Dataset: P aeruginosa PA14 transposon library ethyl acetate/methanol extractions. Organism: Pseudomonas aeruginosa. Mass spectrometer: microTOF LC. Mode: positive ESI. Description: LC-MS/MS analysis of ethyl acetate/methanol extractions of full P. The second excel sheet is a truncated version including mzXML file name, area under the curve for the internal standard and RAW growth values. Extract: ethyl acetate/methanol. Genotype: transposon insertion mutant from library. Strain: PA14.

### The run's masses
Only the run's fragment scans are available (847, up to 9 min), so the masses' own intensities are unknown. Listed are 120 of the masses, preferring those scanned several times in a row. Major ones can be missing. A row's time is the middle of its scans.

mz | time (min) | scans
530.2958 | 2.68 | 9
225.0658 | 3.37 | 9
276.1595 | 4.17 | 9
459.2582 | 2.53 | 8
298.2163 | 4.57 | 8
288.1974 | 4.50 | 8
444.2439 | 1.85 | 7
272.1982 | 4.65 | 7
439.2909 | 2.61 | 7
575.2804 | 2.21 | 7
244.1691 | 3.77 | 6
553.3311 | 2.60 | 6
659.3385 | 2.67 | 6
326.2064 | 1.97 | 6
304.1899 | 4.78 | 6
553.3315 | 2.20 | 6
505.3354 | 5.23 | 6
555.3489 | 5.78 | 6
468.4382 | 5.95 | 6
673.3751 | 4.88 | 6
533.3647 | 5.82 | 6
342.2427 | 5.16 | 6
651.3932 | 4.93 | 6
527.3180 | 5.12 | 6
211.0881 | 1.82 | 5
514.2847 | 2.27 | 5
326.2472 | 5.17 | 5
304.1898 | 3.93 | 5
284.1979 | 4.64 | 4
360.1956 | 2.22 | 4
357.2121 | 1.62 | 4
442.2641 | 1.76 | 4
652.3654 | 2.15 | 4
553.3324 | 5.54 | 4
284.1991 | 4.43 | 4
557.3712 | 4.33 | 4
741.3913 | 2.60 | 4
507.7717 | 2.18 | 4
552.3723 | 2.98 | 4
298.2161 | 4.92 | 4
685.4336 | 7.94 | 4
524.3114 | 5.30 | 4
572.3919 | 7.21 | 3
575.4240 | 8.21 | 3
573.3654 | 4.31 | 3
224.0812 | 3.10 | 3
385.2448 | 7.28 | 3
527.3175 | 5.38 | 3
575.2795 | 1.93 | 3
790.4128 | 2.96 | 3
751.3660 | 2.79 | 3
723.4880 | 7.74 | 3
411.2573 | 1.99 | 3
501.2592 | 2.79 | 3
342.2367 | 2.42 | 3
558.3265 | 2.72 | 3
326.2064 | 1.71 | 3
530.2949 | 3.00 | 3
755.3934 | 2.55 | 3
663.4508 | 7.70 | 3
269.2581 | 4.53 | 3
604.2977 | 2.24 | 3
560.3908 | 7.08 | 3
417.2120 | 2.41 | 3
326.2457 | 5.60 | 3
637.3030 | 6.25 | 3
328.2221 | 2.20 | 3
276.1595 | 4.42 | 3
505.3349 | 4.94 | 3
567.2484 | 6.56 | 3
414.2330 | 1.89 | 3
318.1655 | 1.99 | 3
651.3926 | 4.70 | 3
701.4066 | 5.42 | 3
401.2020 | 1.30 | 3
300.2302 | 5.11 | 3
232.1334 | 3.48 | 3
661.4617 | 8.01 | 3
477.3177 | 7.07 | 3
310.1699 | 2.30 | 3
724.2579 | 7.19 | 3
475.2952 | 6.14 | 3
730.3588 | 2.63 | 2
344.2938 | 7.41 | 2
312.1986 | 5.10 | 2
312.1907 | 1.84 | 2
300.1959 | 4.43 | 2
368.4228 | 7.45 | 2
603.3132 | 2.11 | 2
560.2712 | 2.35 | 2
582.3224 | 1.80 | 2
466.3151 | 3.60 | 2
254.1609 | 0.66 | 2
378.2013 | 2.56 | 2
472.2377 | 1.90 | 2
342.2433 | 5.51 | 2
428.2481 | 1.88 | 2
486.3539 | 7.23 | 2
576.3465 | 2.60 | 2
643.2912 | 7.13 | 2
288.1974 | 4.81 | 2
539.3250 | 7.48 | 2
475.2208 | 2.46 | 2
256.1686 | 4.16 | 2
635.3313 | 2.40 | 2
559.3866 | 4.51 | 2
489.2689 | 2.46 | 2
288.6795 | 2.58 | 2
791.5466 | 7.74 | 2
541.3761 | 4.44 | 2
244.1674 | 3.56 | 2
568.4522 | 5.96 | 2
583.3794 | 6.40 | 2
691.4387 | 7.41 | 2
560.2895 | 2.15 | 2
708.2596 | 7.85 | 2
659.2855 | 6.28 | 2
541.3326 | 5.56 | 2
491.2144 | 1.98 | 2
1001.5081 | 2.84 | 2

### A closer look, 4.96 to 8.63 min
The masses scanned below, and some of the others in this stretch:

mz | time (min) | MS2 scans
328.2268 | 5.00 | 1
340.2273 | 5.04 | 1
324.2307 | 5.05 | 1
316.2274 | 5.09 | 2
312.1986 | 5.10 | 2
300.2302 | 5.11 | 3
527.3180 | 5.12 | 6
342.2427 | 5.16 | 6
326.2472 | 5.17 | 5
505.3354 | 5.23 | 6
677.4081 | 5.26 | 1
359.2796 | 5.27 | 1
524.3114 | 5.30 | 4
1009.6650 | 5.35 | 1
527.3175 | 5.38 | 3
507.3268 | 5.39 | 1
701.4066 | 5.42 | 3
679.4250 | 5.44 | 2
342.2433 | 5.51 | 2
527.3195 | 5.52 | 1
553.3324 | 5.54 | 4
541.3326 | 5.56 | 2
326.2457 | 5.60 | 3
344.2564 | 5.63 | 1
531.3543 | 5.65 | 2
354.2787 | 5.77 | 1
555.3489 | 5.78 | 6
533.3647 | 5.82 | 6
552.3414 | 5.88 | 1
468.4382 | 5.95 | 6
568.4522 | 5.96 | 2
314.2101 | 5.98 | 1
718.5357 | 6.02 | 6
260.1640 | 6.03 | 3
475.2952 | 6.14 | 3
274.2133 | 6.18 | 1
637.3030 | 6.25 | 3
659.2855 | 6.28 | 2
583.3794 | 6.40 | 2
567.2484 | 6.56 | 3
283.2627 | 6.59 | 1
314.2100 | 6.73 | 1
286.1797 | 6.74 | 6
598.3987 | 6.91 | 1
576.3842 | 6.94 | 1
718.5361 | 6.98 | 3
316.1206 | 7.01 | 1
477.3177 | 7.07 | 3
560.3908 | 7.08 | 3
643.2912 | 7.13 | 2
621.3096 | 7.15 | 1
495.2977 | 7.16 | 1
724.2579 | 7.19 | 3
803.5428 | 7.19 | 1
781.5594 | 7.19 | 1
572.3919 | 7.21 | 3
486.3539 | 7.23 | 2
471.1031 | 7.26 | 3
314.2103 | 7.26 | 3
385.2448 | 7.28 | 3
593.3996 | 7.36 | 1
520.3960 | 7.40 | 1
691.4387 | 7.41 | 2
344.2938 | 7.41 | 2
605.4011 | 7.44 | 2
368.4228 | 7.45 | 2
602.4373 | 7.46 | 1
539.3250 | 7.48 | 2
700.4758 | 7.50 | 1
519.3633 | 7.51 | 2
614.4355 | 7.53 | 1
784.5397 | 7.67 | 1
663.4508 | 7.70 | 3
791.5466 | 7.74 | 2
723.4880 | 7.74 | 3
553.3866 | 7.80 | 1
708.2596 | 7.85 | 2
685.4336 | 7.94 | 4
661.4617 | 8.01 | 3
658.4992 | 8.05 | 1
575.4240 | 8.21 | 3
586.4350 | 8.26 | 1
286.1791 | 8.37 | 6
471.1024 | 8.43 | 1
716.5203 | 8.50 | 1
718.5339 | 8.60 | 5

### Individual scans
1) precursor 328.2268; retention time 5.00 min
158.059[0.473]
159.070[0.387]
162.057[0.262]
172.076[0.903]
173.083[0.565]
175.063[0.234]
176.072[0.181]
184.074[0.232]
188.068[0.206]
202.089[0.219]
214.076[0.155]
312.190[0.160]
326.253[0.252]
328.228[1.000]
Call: Composition C21H30NO2+; not identified further. Estimated probability 0.97.
Peak formulas, by exact mass:
328.228 = precursor
176.072 = C10H10NO2+ (C11H20 lost)
172.076 = C11H10NO+ (C10H20O lost)
162.057 = C9H8NO2+ (C12H22 lost)
158.059 = C10H8NO+ (C11H22O lost)

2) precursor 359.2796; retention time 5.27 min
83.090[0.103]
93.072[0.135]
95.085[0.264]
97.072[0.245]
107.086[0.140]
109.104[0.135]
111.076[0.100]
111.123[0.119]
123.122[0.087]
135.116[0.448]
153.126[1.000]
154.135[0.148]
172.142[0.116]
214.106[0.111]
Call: Composition C20H39O5+; not identified further. Estimated probability 0.95.
Peak formulas, by exact mass:
153.126 = C10H17O+
135.116 = C10H15+
107.086 = C8H11+
95.085 = C7H11+

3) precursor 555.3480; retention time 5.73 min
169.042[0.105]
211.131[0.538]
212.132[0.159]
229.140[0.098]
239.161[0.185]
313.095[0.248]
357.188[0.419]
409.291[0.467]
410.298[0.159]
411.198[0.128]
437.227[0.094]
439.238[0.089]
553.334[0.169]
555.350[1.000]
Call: Likely formula C28H52O9 ([M+Na]+, ion C28H52NaO9+). A better scan would help confirm this. Estimated probability 0.78.
Structure candidates for C28H52O9 [M+Na]+, most likely first:
CCCCCCCCCC(CC(=O)O)OC(=O)CC(CCCCCCC)OC1OC(C)C(O)C(O)C1O (0.30)
CCCCCCCCCC(CC(=O)OC(CCCCCCC)CC(=O)O)OC1OC(C)C(O)C(O)C1O (0.10)
none of these (0.60)
Peak formulas, by exact mass:
555.350 = precursor
411.198 = C19H32NaO8+ (C9H20O lost)
409.291 = C22H42NaO5+ (C6H10O4 lost)
239.161 = C12H24NaO3+
229.140 = C10H22NaO4+

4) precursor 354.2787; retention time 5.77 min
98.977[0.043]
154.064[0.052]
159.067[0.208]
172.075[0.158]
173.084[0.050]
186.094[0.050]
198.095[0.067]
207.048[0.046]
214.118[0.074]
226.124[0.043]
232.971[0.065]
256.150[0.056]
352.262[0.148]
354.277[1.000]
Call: Likely formula C24H35NO ([M+H]+, ion C24H36NO+).

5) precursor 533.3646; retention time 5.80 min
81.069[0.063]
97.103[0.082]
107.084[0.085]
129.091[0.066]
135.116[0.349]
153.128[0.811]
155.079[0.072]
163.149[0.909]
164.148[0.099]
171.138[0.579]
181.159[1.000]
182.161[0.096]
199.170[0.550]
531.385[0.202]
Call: Comes out with scan 3, and the two masses fit one molecule, C28H52O9, as [M+Na]+ there and [M+H]+ here. [M+H]+ of C28H52O9; a weak lead is CCCCCCCCCC(CC(=O)OC(CCCCCCC)CC(=O)O)OC1OC(C)C(O)C(O)C1O or something close to it. Estimated probability 0.52. Likely class: Fatty Acyls.
Structure candidates for C28H52O9 [M+H]+, most likely first:
CCCCCCCCCC(CC(=O)OC(CCCCCCC)CC(=O)O)OC1OC(C)C(O)C(O)C1O (0.26)
CCCCCCCCCC(CC(=O)O)OC(=O)CC(CCCCCCC)OC1OC(C)C(O)C(O)C1O (0.18)
none of these (0.56)
Peak formulas, by exact mass:
199.170 = C12H23O2+
181.159 = C12H21O+
171.138 = C10H19O2+
163.149 = C12H19+
153.128 = C10H17O+
135.116 = C10H15+
129.091 = C7H13O2+
107.084 = C8H11+
97.103 = C7H13+
81.069 = C6H9+

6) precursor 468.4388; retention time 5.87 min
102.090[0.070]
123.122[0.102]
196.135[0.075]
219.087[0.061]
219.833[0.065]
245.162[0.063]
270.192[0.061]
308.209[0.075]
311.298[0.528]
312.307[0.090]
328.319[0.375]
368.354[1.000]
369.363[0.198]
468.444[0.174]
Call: Likely CCCCCCCCCCCCCCCCCC(=O)OCCN1C(C)(C)CC(O)CC1(C)C or a close isomer (C29H57NO3, [M+H]+). Estimated probability 0.72. Likely class: Fatty Acyls.
Peak formulas, by exact mass:
468.444 = precursor
368.354 = C23H46NO2+ (C6H12O lost)
328.319 = C20H42NO2+ (C9H16O lost)
311.298 = C20H39O2+ (C9H19NO lost)
196.135 = C11H18NO2+
102.090 = C5H12NO+

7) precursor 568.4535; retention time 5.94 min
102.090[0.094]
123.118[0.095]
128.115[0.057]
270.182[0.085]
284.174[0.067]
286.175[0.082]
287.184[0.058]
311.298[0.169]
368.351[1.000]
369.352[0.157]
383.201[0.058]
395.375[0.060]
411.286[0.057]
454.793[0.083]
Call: Best ion formula, uncertain: C33H62NO6+. A better scan would help confirm this. Estimated probability 0.71.
Structure candidates for C33H61NO6 [M+H]+, most likely first:
CCCCCCCCCCCCCCCCCC(=O)OCCN1C(C)(C)CC(OC(=O)CCC(=O)O)CC1(C)C (in silico) (0.14)
none of these (0.86)
Peak formulas, by exact mass:
368.351 = C23H46NO2+
287.184 = C15H27O5+
123.118 = C9H15+
102.090 = C5H12NO+

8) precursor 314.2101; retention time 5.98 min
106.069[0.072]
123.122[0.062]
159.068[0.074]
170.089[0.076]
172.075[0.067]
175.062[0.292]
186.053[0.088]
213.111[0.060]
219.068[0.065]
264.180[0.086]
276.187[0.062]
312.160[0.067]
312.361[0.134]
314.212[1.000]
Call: Best ion formula, uncertain: C20H28NO2+. A better scan would help confirm this.

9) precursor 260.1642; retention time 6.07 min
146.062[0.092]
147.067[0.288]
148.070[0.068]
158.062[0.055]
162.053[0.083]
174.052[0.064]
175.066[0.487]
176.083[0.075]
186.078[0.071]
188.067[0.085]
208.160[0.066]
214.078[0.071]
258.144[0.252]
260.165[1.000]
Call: Best ion formula, uncertain: C16H22NO2+.

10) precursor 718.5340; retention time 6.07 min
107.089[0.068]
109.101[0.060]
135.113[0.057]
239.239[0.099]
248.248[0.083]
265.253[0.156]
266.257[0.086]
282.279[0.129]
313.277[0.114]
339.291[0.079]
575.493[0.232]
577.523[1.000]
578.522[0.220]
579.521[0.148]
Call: Likely formula C39H76NO8P ([M+H]+, ion C39H77NO8P+). Estimated probability 0.91. Likely class: Glycerophospholipids.
Peak formulas, by exact mass:
578.522 = C33H73NO4P+ (C6H4O4 lost)
577.523 = C37H69O4+ (C2H8NO4P lost)
339.291 = C21H39O3+
282.279 = C18H36NO+
265.253 = C18H33O+
239.239 = C16H31O+
109.101 = C8H13+

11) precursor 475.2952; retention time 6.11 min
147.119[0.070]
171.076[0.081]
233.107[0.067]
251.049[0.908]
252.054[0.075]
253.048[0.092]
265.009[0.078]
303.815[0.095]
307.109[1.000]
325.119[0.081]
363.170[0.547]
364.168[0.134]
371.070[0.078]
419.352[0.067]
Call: [M+H]+ of C28H43O4P; best candidate, uncertain: bis(2,4-ditert-butylphenyl) hydrogen phosphate, CC(C)(C)c1ccc(OP(=O)(O)Oc2ccc(C(C)(C)C)cc2C(C)(C)C)c(C(C)(C)C)c1. Estimated probability 0.52. Likely class: Organic phosphoric acids and derivatives.
Structure candidates for C28H43O4P [M+H]+, most likely first:
bis(2,4-ditert-butylphenyl) hydrogen phosphate, CC(C)(C)c1ccc(OP(=O)(O)Oc2ccc(C(C)(C)C)cc2C(C)(C)C)c(C(C)(C)C)c1 (0.52)
none of these (0.48)
Peak formulas, by exact mass:
363.170 = C20H28O4P+ (C8H16 lost)
307.109 = C16H20O4P+ (C12H24 lost)
171.076 = C5H16O4P+
147.119 = C11H15+

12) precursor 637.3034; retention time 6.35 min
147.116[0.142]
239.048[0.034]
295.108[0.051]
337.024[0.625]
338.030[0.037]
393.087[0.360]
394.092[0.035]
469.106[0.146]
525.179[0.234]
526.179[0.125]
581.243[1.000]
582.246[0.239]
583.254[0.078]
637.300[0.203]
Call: Best ion formula, uncertain: C33H51O8P2+. Estimated probability 0.58.
Structure candidates for C33H50O8P2 [M+H]+, most likely first:
CC(C)(C)c1ccc(OP2(=O)OCC3(CO2)COP(=O)(Oc2ccc(C(C)(C)C)cc2C(C)(C)C)OC3)c(C(C)(C)C)c1 (0.47)
none of these (0.53)
Peak formulas, by exact mass:
637.300 = precursor
583.254 = C29H45O8P2+ (C4H6 lost)
581.243 = C29H43O8P2+ (C4H8 lost)
525.179 = C25H35O8P2+ (C8H16 lost)
393.087 = C15H23O8P2+
147.116 = C11H15+

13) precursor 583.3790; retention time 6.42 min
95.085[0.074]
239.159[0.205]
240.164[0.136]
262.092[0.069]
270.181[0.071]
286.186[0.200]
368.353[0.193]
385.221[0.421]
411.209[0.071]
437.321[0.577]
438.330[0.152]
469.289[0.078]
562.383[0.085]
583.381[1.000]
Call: Best ion formula, uncertain: C30H56NaO9+. A better scan would help confirm this. Estimated probability 0.66.
Structure candidates for C30H56O9 [M+Na]+, most likely first:
CCCCCCCCCC(CC(=O)O)OC(=O)CC(CCCCCCCCC)OC1OC(C)C(O)C(O)C1O (0.31)
none of these (0.69)
Peak formulas, by exact mass:
583.381 = precursor
437.321 = C24H46NaO5+ (C6H10O4 lost)
239.159 = C12H24NaO3+

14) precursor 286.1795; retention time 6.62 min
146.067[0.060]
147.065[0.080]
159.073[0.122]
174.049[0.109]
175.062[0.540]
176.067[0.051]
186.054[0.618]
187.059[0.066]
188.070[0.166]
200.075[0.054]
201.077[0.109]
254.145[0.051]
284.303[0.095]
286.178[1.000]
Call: Likely formula C18H23NO2 ([M+H]+, ion C18H24NO2+). Estimated probability 0.79.
Structure candidates for C18H23NO2 [M+H]+, most likely first:
1-hydroxy-2-(non-1-en-1-yl)quinolin-4-one, CCCCCCCC=Cc1cc(=O)c2ccccc2n1O (0.31)
none of these (0.69)
Peak formulas, by exact mass:
286.178 = precursor
188.070 = C11H10NO2+ (C7H14 lost)
186.054 = C11H8NO2+ (C7H16 lost)

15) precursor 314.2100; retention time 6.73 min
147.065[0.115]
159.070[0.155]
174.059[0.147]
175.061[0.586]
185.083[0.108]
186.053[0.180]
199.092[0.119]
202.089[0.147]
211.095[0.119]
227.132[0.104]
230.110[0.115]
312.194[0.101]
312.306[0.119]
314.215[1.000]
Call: Best ion formula, uncertain: C20H28NO2+.

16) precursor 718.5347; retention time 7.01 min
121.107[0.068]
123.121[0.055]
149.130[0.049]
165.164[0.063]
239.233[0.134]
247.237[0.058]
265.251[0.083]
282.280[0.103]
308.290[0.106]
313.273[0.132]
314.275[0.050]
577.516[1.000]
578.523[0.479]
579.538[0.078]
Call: Likely formula C39H76NO8P ([M+H]+, ion C39H77NO8P+). Estimated probability 0.97. Likely class: Glycerophospholipids.
Peak formulas, by exact mass:
579.538 = C37H71O4+ (C2H6NO4P lost)
578.523 = C33H73NO4P+ (C6H4O4 lost)
577.516 = C37H69O4+ (C2H8NO4P lost)
313.273 = C19H37O3+
282.280 = C18H36NO+
265.251 = C18H33O+
165.164 = C12H21+

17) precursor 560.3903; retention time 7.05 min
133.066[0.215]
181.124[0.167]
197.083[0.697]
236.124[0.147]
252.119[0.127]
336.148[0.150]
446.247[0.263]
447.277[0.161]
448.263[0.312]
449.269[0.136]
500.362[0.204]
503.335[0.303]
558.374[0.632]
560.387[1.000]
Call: Likely formula C31H55NO6 ([M+Na]+, ion C31H55NNaO6+). A better scan would help confirm this. Estimated probability 0.71.
Peak formulas, by exact mass:
560.387 = precursor
503.335 = C28H48NaO6+ (C3H7N lost)
448.263 = C23H39NNaO6+ (C8H16 lost)
446.247 = C23H37NNaO6+ (C8H18 lost)
252.119 = C11H19NNaO4+
236.124 = C11H19NNaO3+
181.124 = C11H17O2+
133.066 = C9H9O+

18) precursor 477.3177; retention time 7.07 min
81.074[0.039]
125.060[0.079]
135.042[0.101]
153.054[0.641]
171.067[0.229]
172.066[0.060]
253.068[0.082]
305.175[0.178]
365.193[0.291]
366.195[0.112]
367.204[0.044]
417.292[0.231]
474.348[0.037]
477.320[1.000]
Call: Likely formula C26H46O6 ([M+Na]+, ion C26H46NaO6+). Estimated probability 0.86.
Structure candidates for C26H46O6 [M+Na]+, most likely first:
CCCCC(CC)COC(=O)C1CCC(OC(C)=O)CC1C(=O)OCC(CC)CCCC (in silico) (0.06)
CCCCC(CC)COC(=O)C1CC(OC(C)=O)CC(C(=O)OCC(CC)CCCC)C1 (in silico) (0.04)
none of these (0.90)
Peak formulas, by exact mass:
477.320 = precursor
365.193 = C18H30NaO6+ (C8H16 lost)
305.175 = C16H26NaO4+ (C10H20O2 lost)
171.067 = C8H11O4+
153.054 = C8H9O3+
135.042 = C6H8NaO2+
125.060 = C7H9O2+

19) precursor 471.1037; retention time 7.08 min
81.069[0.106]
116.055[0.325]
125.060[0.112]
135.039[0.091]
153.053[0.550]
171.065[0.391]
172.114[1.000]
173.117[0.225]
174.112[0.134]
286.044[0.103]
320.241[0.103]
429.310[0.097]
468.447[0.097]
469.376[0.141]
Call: Best ion formula, uncertain: C26H16N4NaO4+. Another ion of the same compound would help confirm this.

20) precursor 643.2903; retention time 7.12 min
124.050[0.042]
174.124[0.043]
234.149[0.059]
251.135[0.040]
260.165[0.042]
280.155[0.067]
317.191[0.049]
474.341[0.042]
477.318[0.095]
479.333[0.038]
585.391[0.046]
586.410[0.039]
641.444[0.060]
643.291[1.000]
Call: Likely formula C33H50O7P2 ([M+Na]+, ion C33H50NaO7P2+). Another ion of the same compound would help confirm this. Estimated probability 0.86.

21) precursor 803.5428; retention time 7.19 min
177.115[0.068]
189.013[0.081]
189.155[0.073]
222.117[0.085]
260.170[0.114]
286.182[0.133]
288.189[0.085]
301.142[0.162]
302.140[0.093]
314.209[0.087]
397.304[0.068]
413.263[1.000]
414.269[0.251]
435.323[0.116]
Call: Composition C48H76NaO8+; not identified further. Estimated probability 0.97.
Peak formulas, by exact mass:
413.263 = C24H38NaO4+
397.304 = C25H42NaO2+

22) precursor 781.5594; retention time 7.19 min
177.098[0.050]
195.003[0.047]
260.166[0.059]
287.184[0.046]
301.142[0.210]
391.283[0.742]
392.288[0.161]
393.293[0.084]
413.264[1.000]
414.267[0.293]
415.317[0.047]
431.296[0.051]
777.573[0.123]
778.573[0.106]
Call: Best ion formula, uncertain: C48H77O8+. Another ion of the same compound would help confirm this. Estimated probability 0.82.
Peak formulas, by exact mass:
415.317 = C27H43O3+
413.264 = C26H37O4+
391.283 = C24H39O4+
301.142 = C18H21O4+
287.184 = C15H27O5+

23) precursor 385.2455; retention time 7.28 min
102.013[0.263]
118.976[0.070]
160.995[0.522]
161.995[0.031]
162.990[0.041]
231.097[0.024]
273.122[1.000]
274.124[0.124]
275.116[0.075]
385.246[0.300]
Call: Likely formula C19H36N4S2 ([M+H]+, ion C19H37N4S2+). Estimated probability 0.83.
Structure candidates for C19H36N4S2 [M+H]+, most likely first:
4,6-bis(octylsulfanyl)-1,3,5-triazin-2-amine, CCCCCCCCSc1nc(N)nc(SCCCCCCCC)n1 (0.23)
6-(dioctylamino)-1H-1,3,5-triazine-2,4-dithione, CCCCCCCCN(CCCCCCCC)c1nc(=S)[nH]c(=S)[nH]1 (0.09)
CCCCC(CC)CSc1nc(N)nc(SCC(CC)CCCC)n1 (in silico) (0.07)
6-[bis(2-ethylhexyl)amino]-1H-1,3,5-triazine-2,4-dithione, CCCCC(CC)CN(CC(CC)CCCC)c1nc(=S)[nH]c(=S)[nH]1 (0.03)
none of these (0.58)
Peak formulas, by exact mass:
385.246 = precursor
273.122 = C11H21N4S2+ (C8H16 lost)

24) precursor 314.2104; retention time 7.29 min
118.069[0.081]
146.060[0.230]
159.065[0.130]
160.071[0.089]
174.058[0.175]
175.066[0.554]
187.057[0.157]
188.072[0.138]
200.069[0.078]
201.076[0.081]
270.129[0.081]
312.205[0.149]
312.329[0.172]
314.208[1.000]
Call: Likely formula C20H27NO2 ([M+H]+, ion C20H28NO2+).

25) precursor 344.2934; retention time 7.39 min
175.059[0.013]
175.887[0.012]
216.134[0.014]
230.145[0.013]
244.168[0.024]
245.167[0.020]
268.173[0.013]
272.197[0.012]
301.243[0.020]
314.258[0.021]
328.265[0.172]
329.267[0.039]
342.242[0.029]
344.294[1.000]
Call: Best ion formula, uncertain: C23H38NO+. A better scan would help confirm this. Estimated probability 0.68.
Peak formulas, by exact mass:
344.294 = precursor
328.265 = C22H34NO+ (CH4 lost)
244.168 = C16H22NO+ (C7H16 lost)

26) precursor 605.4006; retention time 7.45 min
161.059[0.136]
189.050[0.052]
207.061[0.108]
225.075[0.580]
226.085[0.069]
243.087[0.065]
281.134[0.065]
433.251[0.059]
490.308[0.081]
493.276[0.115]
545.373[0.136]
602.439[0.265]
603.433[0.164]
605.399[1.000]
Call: Best ion formula, uncertain: C33H58NaO8+. Estimated probability 0.51.
Peak formulas, by exact mass:
605.399 = precursor
493.276 = C25H42NaO8+ (C8H16 lost)
433.251 = C23H38NaO6+ (C10H20O2 lost)
243.087 = C11H15O6+
207.061 = C9H12NaO4+
189.050 = C9H10NaO3+
161.059 = C10H9O2+

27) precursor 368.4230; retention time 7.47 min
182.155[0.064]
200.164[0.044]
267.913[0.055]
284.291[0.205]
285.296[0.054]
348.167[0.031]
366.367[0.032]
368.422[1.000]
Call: Best ion formula, uncertain: C25H54N+. A better scan would help confirm this.

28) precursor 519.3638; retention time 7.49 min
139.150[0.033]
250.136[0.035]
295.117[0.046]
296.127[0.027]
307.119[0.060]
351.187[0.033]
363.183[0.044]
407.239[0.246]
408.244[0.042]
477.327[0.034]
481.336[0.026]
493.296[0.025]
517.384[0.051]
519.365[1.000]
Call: Best ion formula, uncertain: C29H52NaO6+. A better scan would help confirm this. Estimated probability 0.62.
Peak formulas, by exact mass:
519.365 = precursor
407.239 = C21H36NaO6+ (C8H16 lost)
307.119 = C14H20NaO6+
295.117 = C13H20NaO6+

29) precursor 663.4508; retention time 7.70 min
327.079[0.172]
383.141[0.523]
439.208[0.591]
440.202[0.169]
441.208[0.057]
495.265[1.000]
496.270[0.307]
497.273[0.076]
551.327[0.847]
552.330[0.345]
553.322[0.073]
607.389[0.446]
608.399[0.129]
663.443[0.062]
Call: Likely Tris(2,4-di-tert-butylphenyl)phosphate, CC(C)(C)c1ccc(OP(=O)(Oc2ccc(C(C)(C)C)cc2C(C)(C)C)Oc2ccc(C(C)(C)C)cc2C(C)(C)C)c(C(C)(C)C)c1 (C42H63O4P, [M+H]+). Estimated probability 0.83. Likely class: Organic phosphoric acids and derivatives.
Structure candidates for C42H63O4P [M+H]+, most likely first:
Tris(2,4-di-tert-butylphenyl)phosphate, CC(C)(C)c1ccc(OP(=O)(Oc2ccc(C(C)(C)C)cc2C(C)(C)C)Oc2ccc(C(C)(C)C)cc2C(C)(C)C)c(C(C)(C)C)c1 (0.83)
none of these (0.17)
Peak formulas, by exact mass:
607.389 = C38H56O4P+ (C4H8 lost)
551.327 = C34H48O4P+ (C8H16 lost)
495.265 = C30H40O4P+ (C12H24 lost)
439.208 = C26H32O4P+
383.141 = C22H24O4P+

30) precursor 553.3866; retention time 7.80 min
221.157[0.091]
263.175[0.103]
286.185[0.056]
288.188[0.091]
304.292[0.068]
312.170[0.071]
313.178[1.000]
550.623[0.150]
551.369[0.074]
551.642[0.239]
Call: Best ion formula, uncertain: C30H58NaO5S+. A better scan would help confirm this. Estimated probability 0.62.
Structure candidates for C30H58O5S [M+Na]+, most likely first:
Didodecyl 3,3'-sulphinylbispropionate, CCCCCCCCCCCCOC(=O)CC[S+]([O-])CCC(=O)OCCCCCCCCCCCC (0.20)
none of these (0.80)
Peak formulas, by exact mass:
313.178 = C15H30NaO3S+
221.157 = C11H25O2S+

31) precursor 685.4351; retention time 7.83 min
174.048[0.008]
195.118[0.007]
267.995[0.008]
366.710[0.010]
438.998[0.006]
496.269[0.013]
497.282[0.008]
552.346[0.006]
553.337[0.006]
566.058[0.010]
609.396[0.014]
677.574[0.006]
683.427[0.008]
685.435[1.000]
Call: Composition C42H63NaO4P+; not identified further. Another ion of the same compound would help confirm this.

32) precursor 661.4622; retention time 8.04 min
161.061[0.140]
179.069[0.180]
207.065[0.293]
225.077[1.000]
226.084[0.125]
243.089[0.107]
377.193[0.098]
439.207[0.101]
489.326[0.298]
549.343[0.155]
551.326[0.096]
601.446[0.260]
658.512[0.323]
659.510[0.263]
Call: Best ion formula, uncertain: C37H66NaO8+. The call may need more than this one scan. Estimated probability 0.51.
Peak formulas, by exact mass:
549.343 = C29H50NaO8+ (C8H16 lost)
377.193 = C19H30NaO6+
243.089 = C11H15O6+
225.077 = C11H13O5+
161.061 = C10H9O2+

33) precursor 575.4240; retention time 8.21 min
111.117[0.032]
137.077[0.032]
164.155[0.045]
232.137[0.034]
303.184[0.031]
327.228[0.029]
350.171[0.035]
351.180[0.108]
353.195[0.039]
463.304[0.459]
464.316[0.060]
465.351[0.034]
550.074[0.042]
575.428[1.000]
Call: Best ion formula, uncertain: C33H60NaO6+. A better scan would help confirm this. Estimated probability 0.71.
Structure candidates for C33H60O6 [M+Na]+, most likely first:
tris(2-ethylhexyl) cyclohexane-1,2,4-tricarboxylate, CCCCC(CC)COC(=O)C1CCC(C(=O)OCC(CC)CCCC)C(C(=O)OCC(CC)CCCC)C1 (0.19)
tris(2-ethylhexyl) cyclohexane-1,3,5-tricarboxylate, CCCCC(CC)COC(=O)C1CC(C(=O)OCC(CC)CCCC)CC(C(=O)OCC(CC)CCCC)C1 (0.06)
none of these (0.75)
Peak formulas, by exact mass:
575.428 = precursor
465.351 = C26H50NaO5+ (C7H10O lost)
463.304 = C25H44NaO6+ (C8H16 lost)
351.180 = C17H28NaO6+
327.228 = C20H32NaO2+
111.117 = C8H15+

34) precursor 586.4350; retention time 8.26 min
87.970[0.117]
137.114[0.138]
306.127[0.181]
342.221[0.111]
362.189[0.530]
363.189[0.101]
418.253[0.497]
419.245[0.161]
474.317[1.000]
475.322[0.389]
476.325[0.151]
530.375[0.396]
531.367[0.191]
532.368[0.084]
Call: Likely formula C36H60NO3P ([M+H]+, ion C36H61NO3P+). Estimated probability 0.79. Likely class: Benzene and substituted derivatives.
Structure candidates for C36H60NO3P [M+H]+, most likely first:
CCCCN(CCCC)P(=O)(Oc1ccc(C(C)(C)C)cc1C(C)(C)C)Oc1ccc(C(C)(C)C)cc1C(C)(C)C (in silico) (0.11)
CC(C)(C)c1cc(C(C)(C)C)c(OP(N)(=O)Oc2c(C(C)(C)C)cc(C(C)(C)C)cc2C(C)(C)C)c(C(C)(C)C)c1 (in silico) (0.03)
none of these (0.86)
Peak formulas, by exact mass:
530.375 = C32H53NO3P+ (C4H8 lost)
474.317 = C28H45NO3P+ (C8H16 lost)
418.253 = C24H37NO3P+ (C12H24 lost)
362.189 = C20H29NO3P+
342.221 = C18H33NO3P+

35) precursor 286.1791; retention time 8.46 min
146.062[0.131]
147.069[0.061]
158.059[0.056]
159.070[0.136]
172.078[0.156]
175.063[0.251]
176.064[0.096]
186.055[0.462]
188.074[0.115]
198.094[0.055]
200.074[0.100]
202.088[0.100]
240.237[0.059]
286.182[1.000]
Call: Likely formula C18H23NO2 ([M+H]+, ion C18H24NO2+). Estimated probability 0.83. Likely class: Quinolines and derivatives.
Structure candidates for C18H23NO2 [M+H]+, most likely first:
CCCCCC=CCc1c(C)c(O)c2ccccc2[n+]1[O-] (0.19)
1-hydroxy-2-(non-1-en-1-yl)quinolin-4-one, CCCCCCCC=Cc1cc(=O)c2ccccc2n1O (0.13)
1-hydroxy-2-[(E)-non-2-enyl]quinolin-4-one, CCCCCCC=CCc1cc(=O)c2ccccc2n1O (0.03)
none of these (0.65)
Peak formulas, by exact mass:
286.182 = precursor
202.088 = C12H12NO2+ (C6H12 lost)
186.055 = C11H8NO2+ (C7H16 lost)
158.059 = C10H8NO+ (C8H16O lost)
146.062 = C9H8NO+ (C9H16O lost)

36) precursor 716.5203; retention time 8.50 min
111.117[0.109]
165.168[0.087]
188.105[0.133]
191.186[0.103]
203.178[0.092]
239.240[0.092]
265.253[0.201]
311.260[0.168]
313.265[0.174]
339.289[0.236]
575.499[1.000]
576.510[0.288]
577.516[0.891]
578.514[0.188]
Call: Composition C39H75NO8P+; not identified further. Estimated probability 0.98. Likely class: Glycerophospholipids.
Peak formulas, by exact mass:
578.514 = C36H68NO4+ (C3H7O4P lost)
576.510 = C33H71NO4P+ (C6H4O4 lost)
575.499 = C37H67O4+ (C2H8NO4P lost)
339.289 = C21H39O3+
311.260 = C19H35O3+
265.253 = C18H33O+
203.178 = C15H23+
111.117 = C8H15+

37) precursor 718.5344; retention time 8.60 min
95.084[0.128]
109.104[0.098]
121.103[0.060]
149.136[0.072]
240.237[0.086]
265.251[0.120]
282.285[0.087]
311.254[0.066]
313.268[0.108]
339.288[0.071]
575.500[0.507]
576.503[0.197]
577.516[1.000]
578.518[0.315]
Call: Composition C39H77NO8P+; not identified further. Estimated probability 0.90. Likely class: Glycerophospholipids. A better scan would help confirm this.
Peak formulas, by exact mass:
577.516 = C37H69O4+ (C2H8NO4P lost)
339.288 = C21H39O3+
265.251 = C18H33O+
121.103 = C9H13+
95.084 = C7H11+

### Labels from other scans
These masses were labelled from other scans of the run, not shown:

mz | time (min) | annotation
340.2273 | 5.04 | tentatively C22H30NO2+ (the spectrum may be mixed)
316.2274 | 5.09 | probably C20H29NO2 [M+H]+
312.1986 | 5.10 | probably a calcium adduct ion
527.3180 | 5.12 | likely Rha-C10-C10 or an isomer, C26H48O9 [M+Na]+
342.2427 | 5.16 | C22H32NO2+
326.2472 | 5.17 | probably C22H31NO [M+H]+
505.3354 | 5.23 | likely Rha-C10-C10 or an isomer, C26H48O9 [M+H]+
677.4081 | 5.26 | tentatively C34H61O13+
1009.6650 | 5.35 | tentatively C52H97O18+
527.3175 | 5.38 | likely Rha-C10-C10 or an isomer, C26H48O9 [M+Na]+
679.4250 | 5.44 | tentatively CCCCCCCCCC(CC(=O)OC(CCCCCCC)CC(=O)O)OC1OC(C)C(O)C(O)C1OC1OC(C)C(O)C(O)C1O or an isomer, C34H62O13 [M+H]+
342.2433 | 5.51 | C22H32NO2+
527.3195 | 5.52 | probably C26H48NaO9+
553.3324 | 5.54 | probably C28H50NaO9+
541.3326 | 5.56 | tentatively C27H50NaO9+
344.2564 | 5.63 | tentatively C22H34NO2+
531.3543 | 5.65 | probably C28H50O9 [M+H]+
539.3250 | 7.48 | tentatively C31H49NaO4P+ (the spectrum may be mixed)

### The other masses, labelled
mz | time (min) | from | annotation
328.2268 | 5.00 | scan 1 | C21H30NO2+
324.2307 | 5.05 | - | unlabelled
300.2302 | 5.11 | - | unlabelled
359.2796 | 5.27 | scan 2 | C20H39O5+
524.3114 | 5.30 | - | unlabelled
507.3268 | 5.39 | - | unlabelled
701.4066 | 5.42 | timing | probably [M+Na]+ of the molecule that gives 679.4250 (C34H62O13)
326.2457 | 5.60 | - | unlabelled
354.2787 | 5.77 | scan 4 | probably C24H35NO [M+H]+
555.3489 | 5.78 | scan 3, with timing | probably [M+Na]+ of the molecule that gives 533.3647 (C28H52O9)
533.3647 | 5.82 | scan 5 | tentatively CCCCCCCCCC(CC(=O)OC(CCCCCCC)CC(=O)O)OC1OC(C)C(O)C(O)C1O or an isomer, C28H52O9 [M+H]+
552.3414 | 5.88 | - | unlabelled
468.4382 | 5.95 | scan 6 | likely CCCCCCCCCCCCCCCCCC(=O)OCCN1C(C)(C)CC(O)CC1(C)C or an isomer, C29H57NO3 [M+H]+, usually a lab contaminant
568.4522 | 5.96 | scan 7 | tentatively C33H62NO6+
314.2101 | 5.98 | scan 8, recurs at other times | tentatively C20H28NO2+ (perhaps background, or a peak's tail)
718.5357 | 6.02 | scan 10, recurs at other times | probably C39H76NO8P [M+H]+ (perhaps background, or a peak's tail)
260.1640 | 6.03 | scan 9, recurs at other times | tentatively C16H22NO2+ (perhaps background, or a peak's tail)
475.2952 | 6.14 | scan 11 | tentatively bis(2,4-ditert-butylphenyl) hydrogen phosphate, C28H43O4P [M+H]+, usually a lab contaminant
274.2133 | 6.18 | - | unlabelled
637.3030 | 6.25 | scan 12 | tentatively C33H51O8P2+
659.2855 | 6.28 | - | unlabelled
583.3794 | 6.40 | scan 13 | tentatively C30H56NaO9+
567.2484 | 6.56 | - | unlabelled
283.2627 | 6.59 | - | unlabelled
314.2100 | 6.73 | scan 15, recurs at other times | tentatively C20H28NO2+ (perhaps background, or a peak's tail)
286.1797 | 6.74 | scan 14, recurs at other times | probably C18H23NO2 [M+H]+ (perhaps background, or a peak's tail)
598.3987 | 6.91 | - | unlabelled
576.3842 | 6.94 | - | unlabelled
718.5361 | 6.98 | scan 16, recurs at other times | probably C39H76NO8P [M+H]+ (perhaps background, or a peak's tail)
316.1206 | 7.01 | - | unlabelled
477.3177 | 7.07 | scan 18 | probably C26H46O6 [M+Na]+
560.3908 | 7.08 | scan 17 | probably C31H55NO6 [M+Na]+
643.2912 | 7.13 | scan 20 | probably C33H50O7P2 [M+Na]+
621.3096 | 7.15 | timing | probably [M+H]+ of the molecule that gives 643.2912 (C33H50O7P2)
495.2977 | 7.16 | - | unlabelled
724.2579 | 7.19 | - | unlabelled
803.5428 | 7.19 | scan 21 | C48H76NaO8+
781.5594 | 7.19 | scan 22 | tentatively C48H77O8+
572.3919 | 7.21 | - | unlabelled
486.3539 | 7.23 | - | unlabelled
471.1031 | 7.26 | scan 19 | tentatively C26H16N4NaO4+
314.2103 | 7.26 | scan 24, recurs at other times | probably C20H27NO2 [M+H]+ (perhaps background, or a peak's tail)
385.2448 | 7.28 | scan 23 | probably C19H36N4S2 [M+H]+
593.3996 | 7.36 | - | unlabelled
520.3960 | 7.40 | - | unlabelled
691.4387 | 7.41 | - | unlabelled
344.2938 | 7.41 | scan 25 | tentatively C23H38NO+
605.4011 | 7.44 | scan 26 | tentatively C33H58NaO8+
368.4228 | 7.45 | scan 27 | tentatively C25H54N+
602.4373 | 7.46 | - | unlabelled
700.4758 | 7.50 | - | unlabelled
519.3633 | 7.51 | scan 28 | tentatively C29H52NaO6+
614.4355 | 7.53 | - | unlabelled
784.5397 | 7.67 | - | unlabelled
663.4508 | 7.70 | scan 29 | likely Tris(2,4-di-tert-butylphenyl)phosphate, C42H63O4P [M+H]+, usually a lab contaminant
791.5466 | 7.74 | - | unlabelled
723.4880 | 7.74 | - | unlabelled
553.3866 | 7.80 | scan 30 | tentatively C30H58NaO5S+
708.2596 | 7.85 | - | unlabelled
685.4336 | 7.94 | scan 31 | probably C42H63NaO4P+
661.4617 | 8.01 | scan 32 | tentatively C37H66NaO8+
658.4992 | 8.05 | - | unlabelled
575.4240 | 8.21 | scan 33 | tentatively C33H60NaO6+
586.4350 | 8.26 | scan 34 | probably C36H60NO3P [M+H]+
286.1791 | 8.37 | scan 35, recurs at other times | probably C18H23NO2 [M+H]+ (perhaps background, or a peak's tail)
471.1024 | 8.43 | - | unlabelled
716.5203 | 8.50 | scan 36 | C39H75NO8P+
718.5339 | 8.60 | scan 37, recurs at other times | probably C39H77NO8P+ (perhaps background, or a peak's tail)

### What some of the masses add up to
- At 5.44 min, 2 masses probably come from one molecule, tentatively CCCCCCCCCC(CC(=O)OC(CCCCCCC)CC(=O)O)OC1OC(C)C(O)C(O)C1OC1OC(C)C(O)C(O)C1O or an isomer (C34H62O13): 679.4250 [M+H]+ and 701.4066 [M+Na]+.
- At 5.82 min, 2 masses probably come from one molecule, tentatively CCCCCCCCCC(CC(=O)OC(CCCCCCC)CC(=O)O)OC1OC(C)C(O)C(O)C1O or an isomer (C28H52O9): 533.3647 [M+H]+ and 555.3489 [M+Na]+.
- At 7.13 min, 2 masses probably come from one molecule, C33H50O7P2: 643.2912 [M+Na]+ and 621.3096 [M+H]+.